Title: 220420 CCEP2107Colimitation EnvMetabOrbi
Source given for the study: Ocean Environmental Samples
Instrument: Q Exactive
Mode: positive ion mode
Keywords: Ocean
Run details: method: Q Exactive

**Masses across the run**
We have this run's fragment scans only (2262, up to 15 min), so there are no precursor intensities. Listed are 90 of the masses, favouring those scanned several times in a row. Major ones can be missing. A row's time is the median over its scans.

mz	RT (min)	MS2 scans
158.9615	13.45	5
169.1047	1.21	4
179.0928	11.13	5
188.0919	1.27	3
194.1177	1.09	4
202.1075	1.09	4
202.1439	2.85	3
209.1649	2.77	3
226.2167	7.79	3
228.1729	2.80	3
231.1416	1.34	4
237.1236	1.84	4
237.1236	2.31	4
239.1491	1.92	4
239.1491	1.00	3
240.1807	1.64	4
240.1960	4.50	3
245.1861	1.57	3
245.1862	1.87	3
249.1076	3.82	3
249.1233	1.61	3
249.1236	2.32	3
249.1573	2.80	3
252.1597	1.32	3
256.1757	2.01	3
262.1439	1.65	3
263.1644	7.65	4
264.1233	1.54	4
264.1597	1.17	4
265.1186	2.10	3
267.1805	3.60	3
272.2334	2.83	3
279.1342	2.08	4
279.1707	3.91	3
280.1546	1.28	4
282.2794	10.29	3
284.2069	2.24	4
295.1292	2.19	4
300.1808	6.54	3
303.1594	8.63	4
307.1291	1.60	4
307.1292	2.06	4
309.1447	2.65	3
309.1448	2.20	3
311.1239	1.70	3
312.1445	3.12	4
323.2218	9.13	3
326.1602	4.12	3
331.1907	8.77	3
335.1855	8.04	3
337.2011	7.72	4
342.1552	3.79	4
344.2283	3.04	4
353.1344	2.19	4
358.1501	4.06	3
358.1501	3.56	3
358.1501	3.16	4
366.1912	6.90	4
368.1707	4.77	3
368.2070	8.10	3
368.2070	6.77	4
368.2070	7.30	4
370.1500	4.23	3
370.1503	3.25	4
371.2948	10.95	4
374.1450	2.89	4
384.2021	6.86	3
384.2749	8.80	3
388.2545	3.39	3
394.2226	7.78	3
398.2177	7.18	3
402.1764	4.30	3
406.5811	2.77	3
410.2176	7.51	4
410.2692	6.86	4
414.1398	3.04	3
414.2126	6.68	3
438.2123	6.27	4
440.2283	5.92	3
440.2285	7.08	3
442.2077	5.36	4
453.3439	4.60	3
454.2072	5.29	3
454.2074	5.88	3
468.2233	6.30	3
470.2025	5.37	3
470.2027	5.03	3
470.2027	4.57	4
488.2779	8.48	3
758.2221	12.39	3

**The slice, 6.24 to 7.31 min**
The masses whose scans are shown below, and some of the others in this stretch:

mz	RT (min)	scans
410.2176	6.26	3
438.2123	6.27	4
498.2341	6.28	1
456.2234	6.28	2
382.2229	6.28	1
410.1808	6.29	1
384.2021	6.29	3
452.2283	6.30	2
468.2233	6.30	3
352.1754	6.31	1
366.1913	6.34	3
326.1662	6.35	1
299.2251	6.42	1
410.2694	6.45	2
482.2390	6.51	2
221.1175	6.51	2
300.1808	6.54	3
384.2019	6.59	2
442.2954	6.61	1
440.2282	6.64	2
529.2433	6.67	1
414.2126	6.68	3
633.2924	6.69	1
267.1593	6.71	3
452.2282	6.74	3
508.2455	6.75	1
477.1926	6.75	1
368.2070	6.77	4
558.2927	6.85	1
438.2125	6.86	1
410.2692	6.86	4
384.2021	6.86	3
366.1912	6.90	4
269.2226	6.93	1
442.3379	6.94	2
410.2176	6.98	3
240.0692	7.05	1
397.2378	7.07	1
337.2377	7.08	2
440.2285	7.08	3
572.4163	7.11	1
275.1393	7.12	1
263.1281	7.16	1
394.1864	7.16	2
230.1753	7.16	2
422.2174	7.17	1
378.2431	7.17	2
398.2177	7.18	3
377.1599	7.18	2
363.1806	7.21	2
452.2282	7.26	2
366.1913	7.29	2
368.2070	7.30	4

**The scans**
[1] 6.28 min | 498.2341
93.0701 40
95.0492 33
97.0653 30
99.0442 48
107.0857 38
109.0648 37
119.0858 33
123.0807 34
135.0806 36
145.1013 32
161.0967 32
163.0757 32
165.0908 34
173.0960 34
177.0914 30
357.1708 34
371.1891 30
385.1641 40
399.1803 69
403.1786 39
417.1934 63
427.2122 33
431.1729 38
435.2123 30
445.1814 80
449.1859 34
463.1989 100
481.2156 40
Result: C24H36NO10+; most likely C24H32O10 as [M+NH4]+. No structure assigned. Estimated probability 0.96.
Fragment ions: 93.0701 C7H9+; 95.0492 C6H7O+; 97.0653 C6H9O+; 99.0442 C5H7O2+; 107.0857 C8H11+; 109.0648 C7H9O+; 119.0858 C9H11+; 123.0807 C8H11O+; 135.0806 C9H11O+; 161.0967 C11H13O+; 163.0757 C10H11O2+; 165.0908 C10H13O2+; 173.0960 C12H13O+; 177.0914 C11H13O2+; 357.1708 C21H25O5+; 385.1641 C22H25O6+; 399.1803 C23H27O6+

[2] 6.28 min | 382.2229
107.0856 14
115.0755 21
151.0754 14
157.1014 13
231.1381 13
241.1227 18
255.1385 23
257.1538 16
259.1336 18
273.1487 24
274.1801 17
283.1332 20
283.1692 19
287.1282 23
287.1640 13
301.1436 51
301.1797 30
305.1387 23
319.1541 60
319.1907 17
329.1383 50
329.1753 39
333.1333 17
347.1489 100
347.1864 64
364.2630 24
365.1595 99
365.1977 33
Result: C20H32NO6+; most likely C20H28O6 as [M+NH4]+. No structure assigned. Estimated probability 0.98.
Fragment ions: 107.0856 C8H11+; 115.0755 C6H11O2+; 151.0754 C9H11O2+; 157.1014 C12H13+; 231.1381 C15H19O2+; 255.1385 C17H19O2+; 257.1538 C17H21O2+; 273.1487 C17H21O3+; 274.1801 C17H24NO2+; 283.1332 C18H19O3+; 283.1692 C19H23O2+; 287.1282 C17H19O4+; 287.1640 C18H23O3+; 301.1436 C18H21O4+; 301.1797 C19H25O3+; 305.1387 C17H21O5+; 319.1541 C18H23O5+; 319.1907 C19H27O4+ (loss of CH5NO2); 329.1753 C20H25O4+ (loss of 2 H2O + NH3); 347.1864 C20H27O5+ (loss of H2O + NH3)

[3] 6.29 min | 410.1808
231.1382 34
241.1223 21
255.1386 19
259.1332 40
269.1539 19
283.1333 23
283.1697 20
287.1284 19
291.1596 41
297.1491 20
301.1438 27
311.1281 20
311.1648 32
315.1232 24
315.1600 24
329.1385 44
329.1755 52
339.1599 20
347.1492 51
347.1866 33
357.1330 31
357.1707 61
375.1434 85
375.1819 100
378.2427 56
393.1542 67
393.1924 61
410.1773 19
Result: C20H28NO8+; most likely C20H24O8 as [M+NH4]+. No structure assigned. Estimated probability 0.90.
Fragment ions: 231.1382 C15H19O2+; 241.1223 C16H17O2+; 255.1386 C17H19O2+; 259.1332 C16H19O3+; 269.1539 C18H21O2+; 283.1333 C18H19O3+; 283.1697 C19H23O2+; 287.1284 C17H19O4+; 291.1596 C17H23O4+; 297.1491 C19H21O3+; 301.1438 C18H21O4+; 311.1281 C19H19O4+; 315.1232 C18H19O5+; 315.1600 C19H23O4+ (loss of CH5NO4); 329.1385 C19H21O5+; 347.1492 C19H23O6+ (loss of CH5NO2); 357.1330 C20H21O6+ (loss of 2 H2O + NH3); 375.1434 C20H23O7+ (loss of H2O + NH3); 393.1542 C20H25O8+ (loss of NH3); 410.1773 C20H28NO8+ precursor

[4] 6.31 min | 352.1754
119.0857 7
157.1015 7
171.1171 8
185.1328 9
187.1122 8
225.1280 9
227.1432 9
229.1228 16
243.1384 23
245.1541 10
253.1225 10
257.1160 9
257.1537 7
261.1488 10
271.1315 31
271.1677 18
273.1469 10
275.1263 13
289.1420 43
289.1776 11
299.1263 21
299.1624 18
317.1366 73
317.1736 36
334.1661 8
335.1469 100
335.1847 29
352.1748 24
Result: Best ion formula, uncertain: C18H26NO6+. Another ion of the same compound would help confirm this.

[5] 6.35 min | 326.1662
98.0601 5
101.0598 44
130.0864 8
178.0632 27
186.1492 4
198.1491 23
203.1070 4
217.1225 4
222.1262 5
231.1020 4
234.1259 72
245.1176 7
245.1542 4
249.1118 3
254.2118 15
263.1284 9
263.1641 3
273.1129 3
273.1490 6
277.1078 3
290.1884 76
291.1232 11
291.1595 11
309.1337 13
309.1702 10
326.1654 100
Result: Low-mass fragments fit 101.0598 C5H9O2+, 98.0601 C5H8NO+. No formula scored well. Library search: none.

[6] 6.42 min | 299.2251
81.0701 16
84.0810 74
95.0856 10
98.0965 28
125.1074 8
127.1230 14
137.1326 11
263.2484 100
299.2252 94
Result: Precursor loses HCl to 263.2484. Low-mass fragments fit 137.1326 C10H17+, 127.1230 C7H15N2+, 125.1074 C7H13N2+, 98.0965 C6H12N+, 95.0856 C7H11+, 84.0810 C5H10N+, 81.0701 C6H9+. No formula scored well. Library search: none.

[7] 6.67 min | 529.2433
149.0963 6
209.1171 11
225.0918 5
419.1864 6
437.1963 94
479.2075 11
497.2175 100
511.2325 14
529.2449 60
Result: C29H37O9+; most likely C29H36O9 as [M+H]+. No structure assigned. Estimated probability 0.99.
Fragment ions: 149.0963 C10H13O+; 209.1171 C12H17O3+; 225.0918 C15H13O2+; 419.1864 C26H27O5+; 437.1963 C26H29O6+ (loss of C3H8O3); 479.2075 C28H31O7+; 497.2175 C28H33O8+ (loss of CH4O); 511.2325 C29H35O8+ (loss of H2O); 529.2449 C29H37O9+ precursor

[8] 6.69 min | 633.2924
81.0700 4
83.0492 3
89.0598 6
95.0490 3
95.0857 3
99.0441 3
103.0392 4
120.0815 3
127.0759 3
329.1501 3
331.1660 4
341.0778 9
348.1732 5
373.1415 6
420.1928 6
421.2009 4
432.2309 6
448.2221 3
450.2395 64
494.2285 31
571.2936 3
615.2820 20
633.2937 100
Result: C34H41N4O8+; most likely C34H40N4O8 as [M+H]+. No structure assigned. Estimated probability 0.92. Class: Tetrapyrroles and derivatives.
Fragment ions: 81.0700 C6H9+; 83.0492 C5H7O+; 95.0490 C6H7O+; 95.0857 C7H11+; 99.0441 C5H7O2+; 103.0392 C4H7O3+; 120.0815 C8H10N+; 127.0759 C7H11O2+; 329.1501 C18H21N2O4+; 331.1660 C18H23N2O4+; 341.0778 C17H13N2O6+; 373.1415 C22H19N3O3+•; 420.1928 C24H26N3O4+; 421.2009 C26H29O5+; 450.2395 C26H32N3O4+; 494.2285 C27H32N3O6+; 571.2936 C33H39N4O5+ (loss of CH2O3); 615.2820 C34H39N4O7+ (loss of H2O); 633.2937 C34H41N4O8+ precursor

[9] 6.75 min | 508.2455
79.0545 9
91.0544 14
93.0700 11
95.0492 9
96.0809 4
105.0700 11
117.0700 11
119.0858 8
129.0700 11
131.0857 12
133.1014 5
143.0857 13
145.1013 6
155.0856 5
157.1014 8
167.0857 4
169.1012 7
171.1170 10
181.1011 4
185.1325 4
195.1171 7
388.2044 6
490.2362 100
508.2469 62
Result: Precursor loses H2O to 490.2362. Tentative formulas, best first: C26H39NO7P+, score 0.61. If right, neutral C26H38NO7P, [M+H]+. If C26H39NO7P+: assigned ions: 490.2362 C26H37NO6P+, 388.2044 C22H31NO3P+, 195.1171 C15H15+, 185.1325 C14H17+, 181.1011 C14H13+, 171.1170 C13H15+, 169.1012 C13H13+, 167.0857 C13H11+, 157.1014 C12H13+, 155.0856 C12H11+, 143.0857 C11H11+, 131.0857 C10H11+, 129.0700 C10H9+, 119.0858 C9H11+, 117.0700 C9H9+, 105.0700 C8H9+, 96.0809 C6H10N+, 95.0492 C6H7O+, 93.0700 C7H9+, 91.0544 C7H7+, 79.0545 C6H7+. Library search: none.

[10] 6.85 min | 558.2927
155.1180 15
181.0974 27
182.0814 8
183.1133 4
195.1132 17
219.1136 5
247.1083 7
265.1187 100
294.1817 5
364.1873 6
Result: Low-mass fragments fit 155.1180 C8H15N2O+. Tentative formulas, best first: C28H40N5O7+, score 0.49. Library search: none.

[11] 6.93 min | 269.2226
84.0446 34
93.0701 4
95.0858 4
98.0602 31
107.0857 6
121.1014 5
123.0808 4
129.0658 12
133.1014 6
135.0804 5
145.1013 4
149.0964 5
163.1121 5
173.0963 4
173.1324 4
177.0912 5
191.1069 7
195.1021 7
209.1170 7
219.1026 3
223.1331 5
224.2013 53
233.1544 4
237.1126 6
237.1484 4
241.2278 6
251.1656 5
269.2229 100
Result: Precursor loses CO to 241.2278, CH3NO to 224.2013. Low-mass fragments fit 129.0658 C5H9N2O2+, 123.0808 C8H11O+, 121.1014 C9H13+, 107.0857 C8H11+, 98.0602 C5H8NO+, 95.0858 C7H11+, 93.0701 C7H9+, 84.0446 C4H6NO+. Tentative formulas, best first: C15H29N2O2+, score 0.36. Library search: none.

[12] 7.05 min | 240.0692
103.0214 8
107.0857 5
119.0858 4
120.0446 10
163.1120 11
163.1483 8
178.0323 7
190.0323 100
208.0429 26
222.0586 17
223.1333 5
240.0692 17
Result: C11H14NO3S+; most likely C11H13NO3S as [M+H]+. No structure assigned. Estimated probability 0.95.
Fragment ions: 103.0214 C4H7OS+; 107.0857 C8H11+; 119.0858 C9H11+; 120.0446 C7H6NO+; 178.0323 C9H8NOS+ (loss of C2H6O2); 190.0323 C10H8NOS+; 208.0429 C10H10NO2S+ (loss of CH4O); 222.0586 C11H12NO2S+ (loss of H2O); 240.0692 C11H14NO3S+ precursor
Possible structures for C11H13NO3S [M+H]+ (probability): COC(O)C1CSC(c2ccccc2O)=N1 (in silico) (0.09); COCC1(O)CSC(c2ccccc2O)=N1 (in silico) (0.04); COC1(CO)CSC(c2ccccc2O)=N1 (in silico) (0.03); COC1SC(c2ccccc2O)=NC1CO (in silico) (0.03); none of these (0.81)

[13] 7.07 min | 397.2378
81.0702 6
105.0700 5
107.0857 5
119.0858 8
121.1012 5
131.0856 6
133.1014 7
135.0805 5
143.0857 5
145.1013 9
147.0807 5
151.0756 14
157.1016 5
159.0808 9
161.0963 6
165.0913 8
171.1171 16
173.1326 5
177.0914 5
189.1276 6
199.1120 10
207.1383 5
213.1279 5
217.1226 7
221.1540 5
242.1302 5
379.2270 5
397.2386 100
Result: Ion formula C25H33O4+; adduct and structure open. Estimated probability 1.00. Class: Prenol lipids.
Fragment ions: 81.0702 C6H9+; 105.0700 C8H9+; 107.0857 C8H11+; 119.0858 C9H11+; 121.1012 C9H13+; 131.0856 C10H11+; 135.0805 C9H11O+; 143.0857 C11H11+; 147.0807 C10H11O+; 151.0756 C9H11O2+; 157.1016 C12H13+; 159.0808 C11H11O+; 161.0963 C11H13O+; 165.0913 C10H13O2+; 171.1171 C13H15+; 173.1326 C13H17+; 177.0914 C11H13O2+; 189.1276 C13H17O+; 199.1120 C14H15O+; 207.1383 C13H19O2+; 213.1279 C15H17O+; 217.1226 C14H17O2+; 221.1540 C14H21O2+; 242.1302 C16H18O2+•; 379.2270 C25H31O3+ (loss of H2O); 397.2386 C25H33O4+ precursor

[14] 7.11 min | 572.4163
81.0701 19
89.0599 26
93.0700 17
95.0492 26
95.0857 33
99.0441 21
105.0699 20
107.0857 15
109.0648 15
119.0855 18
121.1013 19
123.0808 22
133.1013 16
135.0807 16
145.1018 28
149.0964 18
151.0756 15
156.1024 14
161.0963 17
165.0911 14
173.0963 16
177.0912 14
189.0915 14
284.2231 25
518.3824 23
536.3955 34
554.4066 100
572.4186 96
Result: C31H58NO8+; most likely C31H57NO8 as [M+H]+. No structure assigned. Estimated probability 0.75.
Fragment ions: 81.0701 C6H9+; 93.0700 C7H9+; 95.0492 C6H7O+; 95.0857 C7H11+; 99.0441 C5H7O2+; 105.0699 C8H9+; 107.0857 C8H11+; 109.0648 C7H9O+; 119.0855 C9H11+; 121.1013 C9H13+; 123.0808 C8H11O+; 135.0807 C9H11O+; 149.0964 C10H13O+; 151.0756 C9H11O2+; 156.1024 C8H14NO2+; 161.0963 C11H13O+; 165.0911 C10H13O2+; 173.0963 C12H13O+; 177.0912 C11H13O2+; 189.0915 C12H13O2+; 284.2231 C16H30NO3+; 536.3955 C31H54NO6+ (loss of 2 H2O); 554.4066 C31H56NO7+ (loss of H2O); 572.4186 C31H58NO8+ precursor

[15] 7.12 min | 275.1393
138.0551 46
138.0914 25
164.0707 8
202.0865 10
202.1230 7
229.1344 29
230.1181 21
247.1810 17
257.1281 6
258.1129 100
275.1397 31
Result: C15H19N2O3+; most likely C15H18N2O3 as [M+H]+. No structure assigned. Estimated probability 0.83.
Fragment ions: 138.0551 C7H8NO2+; 138.0914 C8H12NO+; 164.0707 C9H10NO2+; 202.0865 C12H12NO2+ (loss of C3H7NO); 202.1230 C13H16NO+ (loss of C2H3NO2); 229.1344 C14H17N2O+ (loss of CH2O2); 230.1181 C14H16NO2+ (loss of CH3NO); 257.1281 C15H17N2O2+ (loss of H2O); 258.1129 C15H16NO3+ (loss of NH3); 275.1397 C15H19N2O3+ precursor

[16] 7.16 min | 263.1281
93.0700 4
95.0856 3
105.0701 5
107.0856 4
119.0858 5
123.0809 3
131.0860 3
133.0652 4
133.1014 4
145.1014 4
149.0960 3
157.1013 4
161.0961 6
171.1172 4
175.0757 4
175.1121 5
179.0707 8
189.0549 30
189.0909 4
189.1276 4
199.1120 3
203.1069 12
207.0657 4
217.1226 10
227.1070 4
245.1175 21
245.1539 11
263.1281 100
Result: Ion formula C15H19O4+; adduct and structure open. Estimated probability 1.00.
Fragment ions: 93.0700 C7H9+; 95.0856 C7H11+; 105.0701 C8H9+; 107.0856 C8H11+; 119.0858 C9H11+; 123.0809 C8H11O+; 131.0860 C10H11+; 133.0652 C9H9O+; 149.0960 C10H13O+; 157.1013 C12H13+; 161.0961 C11H13O+; 171.1172 C13H15+ (loss of C2H4O4); 175.0757 C11H11O2+ (loss of C4H8O2); 175.1121 C12H15O+ (loss of C3H4O3); 179.0707 C10H11O3+ (loss of C5H8O); 189.0549 C11H9O3+ (loss of C4H10O); 189.0909 C12H13O2+ (loss of C3H6O2); 189.1276 C13H17O+ (loss of C2H2O3); 199.1120 C14H15O+ (loss of CH2O2 + H2O); 203.1069 C13H15O2+ (loss of C2H4O2); 207.0657 C11H11O4+ (loss of C4H8); 217.1226 C14H17O2+ (loss of CH2O2); 227.1070 C15H15O2+ (loss of 2 H2O); 245.1175 C15H17O3+ (loss of H2O); 263.1281 C15H19O4+ precursor

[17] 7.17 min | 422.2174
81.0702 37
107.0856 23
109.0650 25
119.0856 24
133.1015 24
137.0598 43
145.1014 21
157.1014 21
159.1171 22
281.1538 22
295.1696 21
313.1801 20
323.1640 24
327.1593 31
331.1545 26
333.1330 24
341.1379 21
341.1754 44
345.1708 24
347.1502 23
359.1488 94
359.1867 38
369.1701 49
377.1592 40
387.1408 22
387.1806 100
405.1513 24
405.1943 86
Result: C22H32NO7+; most likely C22H28O7 as [M+NH4]+. No structure assigned. Estimated probability 0.95.
Fragment ions: 81.0702 C6H9+; 107.0856 C8H11+; 109.0650 C7H9O+; 119.0856 C9H11+; 137.0598 C8H9O2+; 157.1014 C12H13+; 159.1171 C12H15+; 281.1538 C19H21O2+; 295.1696 C20H23O2+; 313.1801 C20H25O3+; 323.1640 C21H23O3+; 327.1593 C20H23O4+; 331.1545 C19H23O5+ (loss of C3H9NO2); 333.1330 C18H21O6+ (loss of C4H11NO); 341.1379 C20H21O5+; 341.1754 C21H25O4+; 345.1708 C20H25O5+ (loss of C2H7NO2); 347.1502 C19H23O6+ (loss of C3H9NO); 359.1488 C20H23O6+; 359.1867 C21H27O5+ (loss of CH5NO2); 369.1701 C22H25O5+ (loss of 2 H2O + NH3); 377.1592 C20H25O7+ (loss of C2H7N); 387.1806 C22H27O6+ (loss of H2O + NH3)

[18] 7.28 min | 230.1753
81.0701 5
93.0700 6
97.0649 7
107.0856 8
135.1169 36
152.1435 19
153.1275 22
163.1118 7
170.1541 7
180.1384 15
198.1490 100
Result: C12H24NO3+; most likely C12H23NO3 as [M+H]+. No structure assigned. Estimated probability 1.00. Class: Fatty Acyls.
Fragment ions: 81.0701 C6H9+; 93.0700 C7H9+; 97.0649 C6H9O+; 107.0856 C8H11+; 135.1169 C10H15+; 152.1435 C10H18N+ (loss of C2H6O3); 153.1275 C10H17O+ (loss of C2H7NO2); 163.1118 C11H15O+; 170.1541 C10H20NO+ (loss of C2H4O2); 180.1384 C11H18NO+; 198.1490 C11H20NO2+ (loss of CH4O)

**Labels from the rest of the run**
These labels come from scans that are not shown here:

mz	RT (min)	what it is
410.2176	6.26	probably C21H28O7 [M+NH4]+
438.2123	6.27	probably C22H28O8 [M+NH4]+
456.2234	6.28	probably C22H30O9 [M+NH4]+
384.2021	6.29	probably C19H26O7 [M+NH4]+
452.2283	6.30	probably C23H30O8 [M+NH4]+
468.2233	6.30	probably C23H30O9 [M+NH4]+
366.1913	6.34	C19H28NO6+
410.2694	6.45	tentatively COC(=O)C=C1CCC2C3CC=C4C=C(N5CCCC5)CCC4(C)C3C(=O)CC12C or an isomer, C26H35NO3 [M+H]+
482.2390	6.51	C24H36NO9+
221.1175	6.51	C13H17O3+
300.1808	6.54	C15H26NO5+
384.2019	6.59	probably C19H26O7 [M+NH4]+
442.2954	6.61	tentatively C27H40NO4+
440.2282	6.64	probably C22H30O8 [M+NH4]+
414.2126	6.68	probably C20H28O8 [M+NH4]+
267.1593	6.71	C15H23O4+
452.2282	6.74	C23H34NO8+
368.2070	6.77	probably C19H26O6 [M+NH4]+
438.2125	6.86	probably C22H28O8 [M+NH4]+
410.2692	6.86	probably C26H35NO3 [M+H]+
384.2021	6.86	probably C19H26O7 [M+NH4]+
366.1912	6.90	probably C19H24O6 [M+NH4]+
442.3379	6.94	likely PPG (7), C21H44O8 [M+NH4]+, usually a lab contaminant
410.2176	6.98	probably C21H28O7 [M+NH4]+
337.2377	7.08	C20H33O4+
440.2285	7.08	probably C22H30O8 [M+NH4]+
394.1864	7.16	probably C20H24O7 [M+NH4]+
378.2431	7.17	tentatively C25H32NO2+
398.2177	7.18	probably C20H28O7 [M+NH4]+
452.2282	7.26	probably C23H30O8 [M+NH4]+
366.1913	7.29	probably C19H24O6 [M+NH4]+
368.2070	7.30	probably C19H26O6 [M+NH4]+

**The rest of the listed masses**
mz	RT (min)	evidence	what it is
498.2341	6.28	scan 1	probably C24H32O10 [M+NH4]+
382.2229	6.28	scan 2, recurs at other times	probably C20H28O6 [M+NH4]+ (perhaps background, or a peak's tail)
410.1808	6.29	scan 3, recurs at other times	probably C20H24O8 [M+NH4]+ (perhaps background, or a peak's tail)
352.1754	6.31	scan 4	tentatively C18H26NO6+
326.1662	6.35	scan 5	unknown
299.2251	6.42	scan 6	unknown
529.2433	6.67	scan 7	probably C29H36O9 [M+H]+
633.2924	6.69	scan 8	probably C34H40N4O8 [M+H]+
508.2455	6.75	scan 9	unknown
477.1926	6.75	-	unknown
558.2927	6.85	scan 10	unknown
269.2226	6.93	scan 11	unknown
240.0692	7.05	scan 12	probably C11H13NO3S [M+H]+
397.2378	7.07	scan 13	C25H33O4+
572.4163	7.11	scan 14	probably C31H57NO8 [M+H]+
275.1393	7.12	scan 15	probably C15H18N2O3 [M+H]+
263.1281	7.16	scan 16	C15H19O4+
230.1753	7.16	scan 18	probably C12H23NO3 [M+H]+
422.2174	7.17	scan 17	probably C22H28O7 [M+NH4]+
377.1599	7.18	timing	probably [M+H]+ of the molecule that gives 394.1864 (C20H24O7)
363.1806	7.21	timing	probably [M+H-H2O]+ of the molecule that gives 398.2177 (C20H28O7)

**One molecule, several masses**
- At 7.16 min, 2 masses probably come from one molecule, C20H24O7: 394.1864 [M+NH4]+ and 377.1599 [M+H]+.
- At 7.18 min, 2 masses probably come from one molecule, C20H28O7: 398.2177 [M+NH4]+ and 363.1806 [M+H-H2O]+.